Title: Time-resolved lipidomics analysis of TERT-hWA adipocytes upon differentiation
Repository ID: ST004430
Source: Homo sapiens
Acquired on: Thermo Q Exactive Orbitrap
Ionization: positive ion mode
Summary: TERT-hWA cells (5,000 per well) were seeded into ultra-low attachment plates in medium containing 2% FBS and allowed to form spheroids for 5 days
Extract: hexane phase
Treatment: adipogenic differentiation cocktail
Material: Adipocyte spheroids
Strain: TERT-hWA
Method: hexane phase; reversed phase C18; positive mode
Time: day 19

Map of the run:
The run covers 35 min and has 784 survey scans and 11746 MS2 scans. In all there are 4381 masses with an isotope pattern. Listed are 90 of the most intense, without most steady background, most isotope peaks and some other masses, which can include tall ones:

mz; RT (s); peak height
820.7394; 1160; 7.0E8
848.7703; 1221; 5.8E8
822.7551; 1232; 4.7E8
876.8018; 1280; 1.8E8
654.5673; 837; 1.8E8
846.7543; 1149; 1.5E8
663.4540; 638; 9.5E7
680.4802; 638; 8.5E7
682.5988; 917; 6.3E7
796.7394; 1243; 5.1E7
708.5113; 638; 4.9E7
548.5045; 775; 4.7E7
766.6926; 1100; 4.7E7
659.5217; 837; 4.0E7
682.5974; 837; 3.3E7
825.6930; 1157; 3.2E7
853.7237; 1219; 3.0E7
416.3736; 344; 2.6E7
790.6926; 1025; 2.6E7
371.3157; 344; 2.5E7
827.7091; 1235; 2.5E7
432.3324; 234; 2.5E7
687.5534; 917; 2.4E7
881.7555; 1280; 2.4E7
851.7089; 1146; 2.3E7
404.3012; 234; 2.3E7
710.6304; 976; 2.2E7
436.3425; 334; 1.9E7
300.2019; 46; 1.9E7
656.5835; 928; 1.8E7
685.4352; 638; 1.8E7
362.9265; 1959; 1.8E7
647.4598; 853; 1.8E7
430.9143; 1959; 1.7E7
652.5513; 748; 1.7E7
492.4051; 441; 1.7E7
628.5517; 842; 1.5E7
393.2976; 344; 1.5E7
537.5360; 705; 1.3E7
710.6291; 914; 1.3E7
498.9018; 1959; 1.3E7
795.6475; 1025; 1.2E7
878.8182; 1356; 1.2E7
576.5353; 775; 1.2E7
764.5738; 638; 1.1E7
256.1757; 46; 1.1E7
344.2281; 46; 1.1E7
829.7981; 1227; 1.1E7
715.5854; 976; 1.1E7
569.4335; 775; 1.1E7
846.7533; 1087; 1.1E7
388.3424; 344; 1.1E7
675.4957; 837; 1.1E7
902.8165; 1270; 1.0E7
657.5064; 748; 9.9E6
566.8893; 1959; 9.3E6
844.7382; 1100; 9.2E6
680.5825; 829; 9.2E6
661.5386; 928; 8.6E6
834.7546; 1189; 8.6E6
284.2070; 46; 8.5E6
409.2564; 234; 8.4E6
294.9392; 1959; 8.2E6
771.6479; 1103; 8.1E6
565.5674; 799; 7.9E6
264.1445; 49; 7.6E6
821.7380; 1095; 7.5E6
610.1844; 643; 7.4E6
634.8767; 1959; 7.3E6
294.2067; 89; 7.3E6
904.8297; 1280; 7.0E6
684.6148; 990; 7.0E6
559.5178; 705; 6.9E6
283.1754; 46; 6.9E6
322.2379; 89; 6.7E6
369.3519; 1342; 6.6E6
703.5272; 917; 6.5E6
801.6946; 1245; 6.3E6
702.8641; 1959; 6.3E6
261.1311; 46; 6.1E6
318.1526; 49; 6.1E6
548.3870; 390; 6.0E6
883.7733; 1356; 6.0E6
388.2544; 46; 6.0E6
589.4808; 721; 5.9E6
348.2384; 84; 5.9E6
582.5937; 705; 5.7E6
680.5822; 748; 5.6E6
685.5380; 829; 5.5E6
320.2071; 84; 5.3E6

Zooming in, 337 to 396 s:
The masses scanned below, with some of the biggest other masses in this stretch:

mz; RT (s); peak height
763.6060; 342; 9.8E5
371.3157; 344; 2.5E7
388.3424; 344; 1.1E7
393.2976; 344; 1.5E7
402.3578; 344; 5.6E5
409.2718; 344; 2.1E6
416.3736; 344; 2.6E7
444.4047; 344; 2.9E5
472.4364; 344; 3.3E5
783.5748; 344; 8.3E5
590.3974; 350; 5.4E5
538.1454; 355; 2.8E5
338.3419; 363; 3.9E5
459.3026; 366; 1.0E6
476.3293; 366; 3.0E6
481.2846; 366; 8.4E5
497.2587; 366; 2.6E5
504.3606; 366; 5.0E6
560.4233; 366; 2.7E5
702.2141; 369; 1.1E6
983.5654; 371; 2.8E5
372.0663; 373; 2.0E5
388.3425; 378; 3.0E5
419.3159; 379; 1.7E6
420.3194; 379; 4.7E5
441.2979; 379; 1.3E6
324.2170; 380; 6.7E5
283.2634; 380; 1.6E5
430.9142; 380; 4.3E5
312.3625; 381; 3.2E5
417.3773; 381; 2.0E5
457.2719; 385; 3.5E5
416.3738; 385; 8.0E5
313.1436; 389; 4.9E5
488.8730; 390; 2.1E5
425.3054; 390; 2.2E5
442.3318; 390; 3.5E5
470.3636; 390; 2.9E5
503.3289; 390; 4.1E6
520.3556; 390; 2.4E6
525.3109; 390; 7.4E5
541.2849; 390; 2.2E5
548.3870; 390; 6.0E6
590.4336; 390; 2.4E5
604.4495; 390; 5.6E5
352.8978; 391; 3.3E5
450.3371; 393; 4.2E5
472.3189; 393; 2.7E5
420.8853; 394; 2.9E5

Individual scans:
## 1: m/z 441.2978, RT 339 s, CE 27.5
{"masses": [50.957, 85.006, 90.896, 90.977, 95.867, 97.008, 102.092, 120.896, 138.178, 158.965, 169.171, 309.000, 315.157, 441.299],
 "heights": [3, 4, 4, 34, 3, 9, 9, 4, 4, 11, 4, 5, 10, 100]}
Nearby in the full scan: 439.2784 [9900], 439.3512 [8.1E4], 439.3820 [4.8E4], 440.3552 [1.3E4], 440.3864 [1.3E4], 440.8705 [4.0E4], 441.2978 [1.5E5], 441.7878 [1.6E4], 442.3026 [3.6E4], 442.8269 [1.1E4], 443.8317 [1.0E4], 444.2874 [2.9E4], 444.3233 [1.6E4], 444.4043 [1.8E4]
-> The ion is C26H42NaO4+.

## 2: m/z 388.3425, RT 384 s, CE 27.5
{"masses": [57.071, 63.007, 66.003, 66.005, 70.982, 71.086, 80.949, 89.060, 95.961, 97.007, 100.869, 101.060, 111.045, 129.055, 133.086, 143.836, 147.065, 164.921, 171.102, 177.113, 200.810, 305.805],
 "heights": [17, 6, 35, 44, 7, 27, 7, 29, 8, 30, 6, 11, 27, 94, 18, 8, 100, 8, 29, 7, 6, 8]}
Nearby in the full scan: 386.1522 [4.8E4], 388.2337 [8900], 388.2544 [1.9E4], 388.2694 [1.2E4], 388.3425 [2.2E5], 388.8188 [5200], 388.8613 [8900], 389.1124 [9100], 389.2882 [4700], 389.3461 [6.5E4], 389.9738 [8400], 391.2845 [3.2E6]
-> Tentatively Di(2-ethylhexyl) adipate, CCCCC(CC)COC(=O)CCCCC(=O)OCC(CC)CCCC or a related isomer (C22H42O4, [M+NH4]+).
Ranked candidates for C22H42O4 [M+NH4]+: Di(2-ethylhexyl) adipate, CCCCC(CC)COC(=O)CCCCC(=O)OCC(CC)CCCC: 0.47 | dioctan-2-yl hexanedioate, CCCCCCC(C)OC(=O)CCCCC(=O)OC(C)CCCCCC: 0.05 | Dioctyl adipate, CCCCCCCCOC(=O)CCCCC(=O)OCCCCCCCC: 0.03 | other: 0.45
Peak assignments: m/z 171.102 C9H15O3+ | m/z 147.065 C6H11O4+ | m/z 129.055 C6H9O3+ | m/z 111.045 C6H7O2+ | m/z 101.060 C5H9O2+ | m/z 71.086 C5H11+ | m/z 57.071 C4H9+

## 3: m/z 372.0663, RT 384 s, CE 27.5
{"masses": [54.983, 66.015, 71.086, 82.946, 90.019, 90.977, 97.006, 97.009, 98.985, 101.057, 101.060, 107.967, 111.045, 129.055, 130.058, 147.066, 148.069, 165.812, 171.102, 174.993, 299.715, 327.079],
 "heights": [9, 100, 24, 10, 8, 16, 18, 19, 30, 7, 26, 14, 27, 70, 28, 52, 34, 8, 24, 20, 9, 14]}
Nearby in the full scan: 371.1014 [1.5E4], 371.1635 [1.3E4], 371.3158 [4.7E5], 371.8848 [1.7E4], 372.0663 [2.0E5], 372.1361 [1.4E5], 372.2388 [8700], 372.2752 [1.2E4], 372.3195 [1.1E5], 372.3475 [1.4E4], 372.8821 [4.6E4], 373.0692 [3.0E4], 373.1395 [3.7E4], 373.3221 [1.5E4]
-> Small ions: 171.102 C9H15O3+, 129.055 C6H9O3+, 111.045 C6H7O2+, 101.060 C5H9O2+, 71.086 C5H11+. The spectrum may be mixed.

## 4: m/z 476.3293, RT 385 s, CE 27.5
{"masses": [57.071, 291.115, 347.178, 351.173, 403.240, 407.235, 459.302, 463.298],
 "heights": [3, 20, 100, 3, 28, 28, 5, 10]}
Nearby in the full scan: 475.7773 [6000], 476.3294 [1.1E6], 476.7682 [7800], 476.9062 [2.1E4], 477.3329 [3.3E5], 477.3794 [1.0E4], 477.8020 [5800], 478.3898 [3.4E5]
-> [M+NH4]+ of C28H43O3P; best candidate, uncertain: bis(2,4-ditert-butylphenyl) hydrogen phosphite, CC(C)(C)c1ccc(OP(O)Oc2ccc(C(C)(C)C)cc2C(C)(C)C)c(C(C)(C)C)c1. Likely class: Benzene and substituted derivatives.
Ranked candidates for C28H43O3P [M+NH4]+: bis(2,4-ditert-butylphenyl) hydrogen phosphite, CC(C)(C)c1ccc(OP(O)Oc2ccc(C(C)(C)C)cc2C(C)(C)C)c(C(C)(C)C)c1: 0.57 | other: 0.43
Peak assignments: m/z 459.302 C28H44O3P+ | m/z 403.240 C24H36O3P+ | m/z 347.178 C20H28O3P+ | m/z 291.115 C16H20O3P+

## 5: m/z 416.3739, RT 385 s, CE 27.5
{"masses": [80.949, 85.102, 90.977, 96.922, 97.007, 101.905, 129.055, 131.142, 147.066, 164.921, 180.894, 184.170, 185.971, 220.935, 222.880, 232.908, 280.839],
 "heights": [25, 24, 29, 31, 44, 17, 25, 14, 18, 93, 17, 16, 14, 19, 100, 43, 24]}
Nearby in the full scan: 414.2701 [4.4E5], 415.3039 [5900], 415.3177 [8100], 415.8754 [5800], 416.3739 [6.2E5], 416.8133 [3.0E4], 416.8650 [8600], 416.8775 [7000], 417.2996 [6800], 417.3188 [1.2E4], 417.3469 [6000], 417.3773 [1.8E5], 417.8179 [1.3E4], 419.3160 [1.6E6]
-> Ion formula probably C24H50NO4+. A better scan would help confirm this. Much of the strong signal is not assigned to this ion.

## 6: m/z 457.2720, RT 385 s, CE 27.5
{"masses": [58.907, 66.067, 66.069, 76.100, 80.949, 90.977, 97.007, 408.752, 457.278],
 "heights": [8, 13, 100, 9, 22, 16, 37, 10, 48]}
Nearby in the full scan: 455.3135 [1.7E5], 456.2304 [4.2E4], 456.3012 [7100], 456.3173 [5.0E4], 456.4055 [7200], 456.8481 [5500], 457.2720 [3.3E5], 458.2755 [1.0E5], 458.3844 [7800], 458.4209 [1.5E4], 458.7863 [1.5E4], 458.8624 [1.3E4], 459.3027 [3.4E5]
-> This mass peaks at the same time as that of scan 1, and together they fit one molecule, C26H42O4, as [M+Na]+ there and [M+K]+ here. That would make the ion C26H42KO4+.

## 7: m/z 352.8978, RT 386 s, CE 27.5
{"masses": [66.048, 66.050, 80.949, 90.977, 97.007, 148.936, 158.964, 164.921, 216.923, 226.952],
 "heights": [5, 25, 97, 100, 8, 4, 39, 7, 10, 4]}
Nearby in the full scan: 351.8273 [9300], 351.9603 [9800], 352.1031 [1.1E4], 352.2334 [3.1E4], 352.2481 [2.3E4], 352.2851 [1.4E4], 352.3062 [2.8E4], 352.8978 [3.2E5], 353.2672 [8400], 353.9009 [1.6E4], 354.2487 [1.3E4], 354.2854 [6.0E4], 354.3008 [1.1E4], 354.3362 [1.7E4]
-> Likely inorganic or metal-containing ion.

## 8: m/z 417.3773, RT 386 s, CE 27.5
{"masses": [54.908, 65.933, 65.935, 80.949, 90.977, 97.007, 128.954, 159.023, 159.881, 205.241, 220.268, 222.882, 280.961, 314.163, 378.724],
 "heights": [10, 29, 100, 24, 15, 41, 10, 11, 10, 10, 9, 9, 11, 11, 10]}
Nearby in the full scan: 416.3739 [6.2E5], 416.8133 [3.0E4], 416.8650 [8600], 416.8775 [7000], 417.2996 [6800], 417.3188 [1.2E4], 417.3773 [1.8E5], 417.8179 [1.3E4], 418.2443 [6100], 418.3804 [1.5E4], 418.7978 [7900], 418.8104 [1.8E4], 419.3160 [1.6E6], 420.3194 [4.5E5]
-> Ion formula probably C24H50NO4+. The selected precursor is its M+1 isotope peak.

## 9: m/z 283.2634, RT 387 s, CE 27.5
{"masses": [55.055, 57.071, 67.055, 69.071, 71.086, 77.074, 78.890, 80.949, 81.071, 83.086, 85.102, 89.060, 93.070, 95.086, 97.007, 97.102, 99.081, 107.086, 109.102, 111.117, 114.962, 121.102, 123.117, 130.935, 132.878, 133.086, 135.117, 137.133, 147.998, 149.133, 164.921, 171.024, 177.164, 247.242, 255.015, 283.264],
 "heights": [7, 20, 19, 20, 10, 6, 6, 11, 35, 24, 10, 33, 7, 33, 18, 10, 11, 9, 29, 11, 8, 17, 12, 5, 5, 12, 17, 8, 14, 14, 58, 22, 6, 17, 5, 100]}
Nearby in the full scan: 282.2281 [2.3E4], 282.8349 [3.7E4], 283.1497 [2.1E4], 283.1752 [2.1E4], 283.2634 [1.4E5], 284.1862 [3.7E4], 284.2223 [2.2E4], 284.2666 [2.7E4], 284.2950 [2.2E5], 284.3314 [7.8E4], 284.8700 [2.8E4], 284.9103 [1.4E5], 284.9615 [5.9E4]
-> C18H35O2+; most likely C18H34O2 as [M+H]+. No structure assigned. The spectrum may be mixed.
Peak assignments: m/z 283.264 C18H35O2+ precursor | m/z 247.242 C18H31+ | m/z 149.133 C11H17+ | m/z 137.133 C10H17+ | m/z 135.117 C10H15+ | m/z 123.117 C9H15+ | m/z 121.102 C9H13+ | m/z 111.117 C8H15+ | m/z 109.102 C8H13+ | m/z 107.086 C8H11+ | m/z 99.081 C6H11O+ | m/z 97.102 C7H13+ | m/z 95.086 C7H11+ | m/z 93.070 C7H9+ | m/z 85.102 C6H13+ | m/z 83.086 C6H11+ | m/z 81.071 C6H9+ | m/z 71.086 C5H11+ | m/z 69.071 C5H9+ | m/z 67.055 C5H7+ | m/z 57.071 C4H9+ | m/z 55.055 C4H7+

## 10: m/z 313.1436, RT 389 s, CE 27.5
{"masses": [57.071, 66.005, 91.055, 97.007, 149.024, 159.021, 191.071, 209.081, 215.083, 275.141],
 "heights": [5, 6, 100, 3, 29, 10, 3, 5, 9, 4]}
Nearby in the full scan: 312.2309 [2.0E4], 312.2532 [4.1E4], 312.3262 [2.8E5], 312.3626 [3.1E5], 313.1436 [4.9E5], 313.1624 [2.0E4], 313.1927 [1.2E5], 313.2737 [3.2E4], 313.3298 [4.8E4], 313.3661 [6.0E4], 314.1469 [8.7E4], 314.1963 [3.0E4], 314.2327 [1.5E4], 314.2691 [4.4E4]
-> [M+H]+ of C19H20O4; probably Benzyl butyl phthalate, CCCCOC(=O)c1ccccc1C(=O)OCc1ccccc1 or a near isomer. Likely class: Benzene and substituted derivatives.
Peak assignments: m/z 209.081 C11H13O4+ | m/z 149.024 C8H5O3+ | m/z 91.055 C7H7+ | m/z 57.071 C4H9+

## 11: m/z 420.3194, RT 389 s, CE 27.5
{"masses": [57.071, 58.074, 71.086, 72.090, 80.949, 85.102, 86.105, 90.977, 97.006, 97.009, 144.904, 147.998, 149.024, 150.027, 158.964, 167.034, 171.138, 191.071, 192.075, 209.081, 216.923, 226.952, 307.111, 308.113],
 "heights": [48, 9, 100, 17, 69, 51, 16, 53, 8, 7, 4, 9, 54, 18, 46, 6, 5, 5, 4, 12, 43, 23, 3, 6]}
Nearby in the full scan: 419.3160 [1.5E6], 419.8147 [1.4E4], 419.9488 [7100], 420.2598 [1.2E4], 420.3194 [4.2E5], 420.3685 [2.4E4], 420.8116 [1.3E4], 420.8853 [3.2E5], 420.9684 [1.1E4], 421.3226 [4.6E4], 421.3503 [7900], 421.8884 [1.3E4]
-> The ion is C26H43O4+. The selected precursor is its M+1 isotope peak.

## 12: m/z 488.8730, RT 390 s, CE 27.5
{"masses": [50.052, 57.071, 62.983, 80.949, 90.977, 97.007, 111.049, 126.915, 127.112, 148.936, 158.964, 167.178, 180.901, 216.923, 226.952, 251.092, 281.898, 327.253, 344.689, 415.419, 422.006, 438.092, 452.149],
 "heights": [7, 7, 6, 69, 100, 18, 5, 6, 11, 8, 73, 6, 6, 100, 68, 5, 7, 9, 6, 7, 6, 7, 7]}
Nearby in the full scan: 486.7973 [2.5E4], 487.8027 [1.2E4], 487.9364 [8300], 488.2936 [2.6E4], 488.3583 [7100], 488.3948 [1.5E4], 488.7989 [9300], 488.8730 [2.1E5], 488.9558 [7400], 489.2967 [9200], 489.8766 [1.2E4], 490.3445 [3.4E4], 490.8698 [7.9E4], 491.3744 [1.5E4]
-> Likely inorganic or metal-containing ion.

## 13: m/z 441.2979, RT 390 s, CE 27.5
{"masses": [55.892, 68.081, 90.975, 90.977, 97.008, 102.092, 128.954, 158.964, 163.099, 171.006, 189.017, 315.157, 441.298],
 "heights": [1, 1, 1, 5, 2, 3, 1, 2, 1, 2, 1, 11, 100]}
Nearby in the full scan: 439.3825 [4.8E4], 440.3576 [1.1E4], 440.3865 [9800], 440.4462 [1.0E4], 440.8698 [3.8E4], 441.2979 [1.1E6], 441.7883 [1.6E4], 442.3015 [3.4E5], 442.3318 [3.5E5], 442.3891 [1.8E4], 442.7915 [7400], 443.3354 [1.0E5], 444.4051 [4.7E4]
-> Tentatively Diisononyl phthalate, CC(C)CCCCCCOC(=O)c1ccccc1C(=O)OCCCCCCC(C)C or a related isomer (C26H42O4, [M+Na]+). Likely class: Benzene and substituted derivatives.
Peak assignments: m/z 441.298 C26H42NaO4+ precursor | m/z 315.157 C17H24NaO4+ | m/z 189.017 C8H6NaO4+

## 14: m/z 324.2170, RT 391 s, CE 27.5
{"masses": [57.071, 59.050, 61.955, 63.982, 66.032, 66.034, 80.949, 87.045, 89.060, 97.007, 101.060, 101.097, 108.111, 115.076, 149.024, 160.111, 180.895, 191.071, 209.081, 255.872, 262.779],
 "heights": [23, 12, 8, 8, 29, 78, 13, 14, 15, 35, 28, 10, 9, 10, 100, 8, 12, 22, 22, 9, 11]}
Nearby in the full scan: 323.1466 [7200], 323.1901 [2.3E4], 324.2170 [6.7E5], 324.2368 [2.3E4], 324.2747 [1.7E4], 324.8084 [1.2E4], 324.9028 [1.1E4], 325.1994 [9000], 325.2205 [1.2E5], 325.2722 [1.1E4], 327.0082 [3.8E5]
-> Ion formula probably C18H30NO4+.
Peak assignments: m/z 209.081 C11H13O4+ | m/z 149.024 C8H5O3+ | m/z 115.076 C6H11O2+ | m/z 101.097 C6H13O+ | m/z 101.060 C5H9O2+ | m/z 87.045 C4H7O2+ | m/z 59.050 C3H7O+ | m/z 57.071 C4H9+

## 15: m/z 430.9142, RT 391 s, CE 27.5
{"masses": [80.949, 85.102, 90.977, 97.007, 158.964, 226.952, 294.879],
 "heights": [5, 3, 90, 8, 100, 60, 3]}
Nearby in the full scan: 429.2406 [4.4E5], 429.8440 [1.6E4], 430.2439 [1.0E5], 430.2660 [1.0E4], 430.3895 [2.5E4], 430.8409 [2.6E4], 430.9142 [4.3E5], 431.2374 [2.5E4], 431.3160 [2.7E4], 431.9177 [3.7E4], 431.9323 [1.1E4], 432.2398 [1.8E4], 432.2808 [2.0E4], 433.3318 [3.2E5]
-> Likely salt cluster ion.

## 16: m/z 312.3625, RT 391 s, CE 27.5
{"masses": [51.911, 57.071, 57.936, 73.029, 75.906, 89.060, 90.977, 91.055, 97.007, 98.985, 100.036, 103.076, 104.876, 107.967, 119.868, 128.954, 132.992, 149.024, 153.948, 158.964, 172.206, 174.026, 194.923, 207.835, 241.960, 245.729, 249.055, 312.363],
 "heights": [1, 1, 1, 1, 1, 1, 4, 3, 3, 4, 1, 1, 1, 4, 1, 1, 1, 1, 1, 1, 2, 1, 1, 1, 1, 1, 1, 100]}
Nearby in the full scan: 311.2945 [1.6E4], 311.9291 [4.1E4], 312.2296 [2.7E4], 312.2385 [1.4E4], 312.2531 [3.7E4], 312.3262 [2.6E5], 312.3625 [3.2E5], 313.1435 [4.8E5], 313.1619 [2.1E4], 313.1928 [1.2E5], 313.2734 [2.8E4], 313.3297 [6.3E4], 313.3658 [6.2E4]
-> Ion formula probably C21H46N+. The call may need more than this one scan. The spectrum may be mixed.

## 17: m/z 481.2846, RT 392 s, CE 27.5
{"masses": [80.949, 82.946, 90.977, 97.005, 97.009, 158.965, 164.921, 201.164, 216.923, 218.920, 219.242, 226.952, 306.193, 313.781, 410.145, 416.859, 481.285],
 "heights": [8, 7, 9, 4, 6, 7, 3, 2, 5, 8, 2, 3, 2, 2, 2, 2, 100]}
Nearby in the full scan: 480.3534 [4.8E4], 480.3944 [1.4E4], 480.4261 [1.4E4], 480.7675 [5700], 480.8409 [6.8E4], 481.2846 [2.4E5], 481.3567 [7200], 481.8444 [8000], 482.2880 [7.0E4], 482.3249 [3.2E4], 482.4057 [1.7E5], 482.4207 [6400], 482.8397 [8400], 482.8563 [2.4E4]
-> Elutes with scan 4, and the two masses fit one molecule, C28H43O3P, as [M+NH4]+ there and [M+Na]+ here. The ion is then C28H43NaO3P+.

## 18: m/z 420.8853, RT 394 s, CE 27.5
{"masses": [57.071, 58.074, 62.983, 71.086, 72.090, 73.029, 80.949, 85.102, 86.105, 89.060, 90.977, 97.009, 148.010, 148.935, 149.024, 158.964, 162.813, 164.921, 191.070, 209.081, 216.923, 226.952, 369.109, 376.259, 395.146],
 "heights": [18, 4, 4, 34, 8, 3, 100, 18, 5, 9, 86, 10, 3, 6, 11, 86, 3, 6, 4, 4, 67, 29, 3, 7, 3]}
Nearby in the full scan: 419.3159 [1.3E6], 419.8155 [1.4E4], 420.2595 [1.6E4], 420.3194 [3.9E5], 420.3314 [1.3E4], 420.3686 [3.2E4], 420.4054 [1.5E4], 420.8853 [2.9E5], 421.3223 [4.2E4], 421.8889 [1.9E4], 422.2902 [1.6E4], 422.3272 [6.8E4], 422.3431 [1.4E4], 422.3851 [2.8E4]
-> Likely inorganic or metal-containing ion.

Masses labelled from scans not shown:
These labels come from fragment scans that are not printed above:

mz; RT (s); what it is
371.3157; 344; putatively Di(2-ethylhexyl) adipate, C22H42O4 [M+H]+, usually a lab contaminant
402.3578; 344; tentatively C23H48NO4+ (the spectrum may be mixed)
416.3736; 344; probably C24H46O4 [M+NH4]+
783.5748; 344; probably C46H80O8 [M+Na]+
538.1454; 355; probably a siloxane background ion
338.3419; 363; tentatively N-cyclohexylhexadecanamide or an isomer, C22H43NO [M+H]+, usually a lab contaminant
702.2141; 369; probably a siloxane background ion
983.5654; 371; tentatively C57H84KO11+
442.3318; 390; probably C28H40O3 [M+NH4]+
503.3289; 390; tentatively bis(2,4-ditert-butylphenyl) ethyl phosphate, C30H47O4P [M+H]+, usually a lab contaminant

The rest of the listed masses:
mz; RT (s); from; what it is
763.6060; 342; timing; probably [2M+Na]+ of the molecule that gives 371.3157 (putatively Di(2-ethylhexyl) adipate), usually a lab contaminant
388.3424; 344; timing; probably [M+NH4]+ of the molecule that gives 371.3157 (putatively Di(2-ethylhexyl) adipate), usually a lab contaminant
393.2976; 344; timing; probably [M+Na]+ of the molecule that gives 371.3157 (putatively Di(2-ethylhexyl) adipate), usually a lab contaminant
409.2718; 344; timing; probably [M+K]+ of the molecule that gives 371.3157 (putatively Di(2-ethylhexyl) adipate), usually a lab contaminant
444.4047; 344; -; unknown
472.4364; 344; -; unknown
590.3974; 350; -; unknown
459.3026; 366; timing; probably [M+H]+ of the molecule that gives 476.3293 (C28H43O3P), usually a lab contaminant
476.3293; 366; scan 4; tentatively bis(2,4-ditert-butylphenyl) hydrogen phosphite, C28H43O3P [M+NH4]+, usually a lab contaminant
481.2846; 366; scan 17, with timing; probably [M+Na]+ of the molecule that gives 476.3293 (C28H43O3P), usually a lab contaminant
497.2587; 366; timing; probably [M+K]+ of the molecule that gives 476.3293 (C28H43O3P), usually a lab contaminant
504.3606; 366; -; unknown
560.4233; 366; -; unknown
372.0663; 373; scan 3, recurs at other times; unknown (perhaps background, or a peak's tail)
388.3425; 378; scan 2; tentatively Di(2-ethylhexyl) adipate or an isomer, C22H42O4 [M+NH4]+, usually a lab contaminant
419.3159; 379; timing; probably [M+H]+ of the molecule that gives 441.2979 (tentatively Diisononyl phthalate or an isomer), usually a lab contaminant
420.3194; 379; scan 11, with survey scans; probably an isotope peak of 419.3159
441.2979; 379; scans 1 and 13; tentatively Diisononyl phthalate or an isomer, C26H42O4 [M+Na]+, usually a lab contaminant
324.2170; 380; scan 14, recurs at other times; tentatively C18H30NO4+ (perhaps background, or a peak's tail)
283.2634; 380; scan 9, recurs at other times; probably C18H34O2 [M+H]+ (the spectrum may be mixed) (perhaps background, or a peak's tail)
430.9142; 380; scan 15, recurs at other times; probably a salt cluster ion (perhaps background, or a peak's tail)
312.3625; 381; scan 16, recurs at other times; tentatively C21H46N+ (the spectrum may be mixed) (perhaps background, or a peak's tail)
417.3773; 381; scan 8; perhaps an isotope peak of C24H50NO4+
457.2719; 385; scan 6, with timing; probably [M+K]+ of the molecule that gives 441.2979 (tentatively Diisononyl phthalate or an isomer), usually a lab contaminant
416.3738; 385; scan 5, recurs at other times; tentatively C24H50NO4+ (the spectrum may be mixed) (perhaps background, or a peak's tail)
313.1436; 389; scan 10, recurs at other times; likely Benzyl butyl phthalate or an isomer, C19H20O4 [M+H]+, usually a lab contaminant (perhaps background, or a peak's tail)
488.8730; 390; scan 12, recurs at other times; probably an inorganic or metal-containing ion (perhaps background, or a peak's tail)
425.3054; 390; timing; probably [M+H]+ of the molecule that gives 442.3318 (C28H40O3)
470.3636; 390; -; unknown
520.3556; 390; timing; probably [M+NH4]+ of the molecule that gives 503.3289 (tentatively bis(2,4-ditert-butylphenyl) ethyl phosphate), usually a lab contaminant
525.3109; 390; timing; probably [M+Na]+ of the molecule that gives 503.3289 (tentatively bis(2,4-ditert-butylphenyl) ethyl phosphate), usually a lab contaminant
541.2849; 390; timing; probably [M+K]+ of the molecule that gives 503.3289 (tentatively bis(2,4-ditert-butylphenyl) ethyl phosphate), usually a lab contaminant
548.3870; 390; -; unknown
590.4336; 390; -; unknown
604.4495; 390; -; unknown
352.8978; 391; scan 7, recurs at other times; probably an inorganic or metal-containing ion (perhaps background, or a peak's tail)
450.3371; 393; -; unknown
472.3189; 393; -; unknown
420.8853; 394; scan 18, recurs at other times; probably an inorganic or metal-containing ion (perhaps background, or a peak's tail)

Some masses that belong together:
- At 344 s, 5 masses probably come from one molecule, putatively Di(2-ethylhexyl) adipate (C22H42O4), usually a lab contaminant: 371.3157 [M+H]+, 393.2976 [M+Na]+, 388.3424 [M+NH4]+, 409.2718 [M+K]+ and 763.6060 [2M+Na]+.
- At 366 s, 4 masses probably come from one molecule, tentatively bis(2,4-ditert-butylphenyl) hydrogen phosphite (C28H43O3P), usually a lab contaminant: 476.3293 [M+NH4]+, 459.3026 [M+H]+, 481.2846 [M+Na]+ and 497.2587 [M+K]+.
- At 379 s, 3 masses probably come from one molecule, tentatively Diisononyl phthalate or an isomer (C26H42O4), usually a lab contaminant: 441.2979 [M+Na]+, 419.3159 [M+H]+ and 457.2719 [M+K]+.
- At 390 s, 4 masses probably come from one molecule, tentatively bis(2,4-ditert-butylphenyl) ethyl phosphate (C30H47O4P), usually a lab contaminant: 503.3289 [M+H]+, 525.3109 [M+Na]+, 520.3556 [M+NH4]+ and 541.2849 [M+K]+.
- At 390 s, 2 masses probably come from one molecule, C28H40O3: 442.3318 [M+NH4]+ and 425.3054 [M+H]+.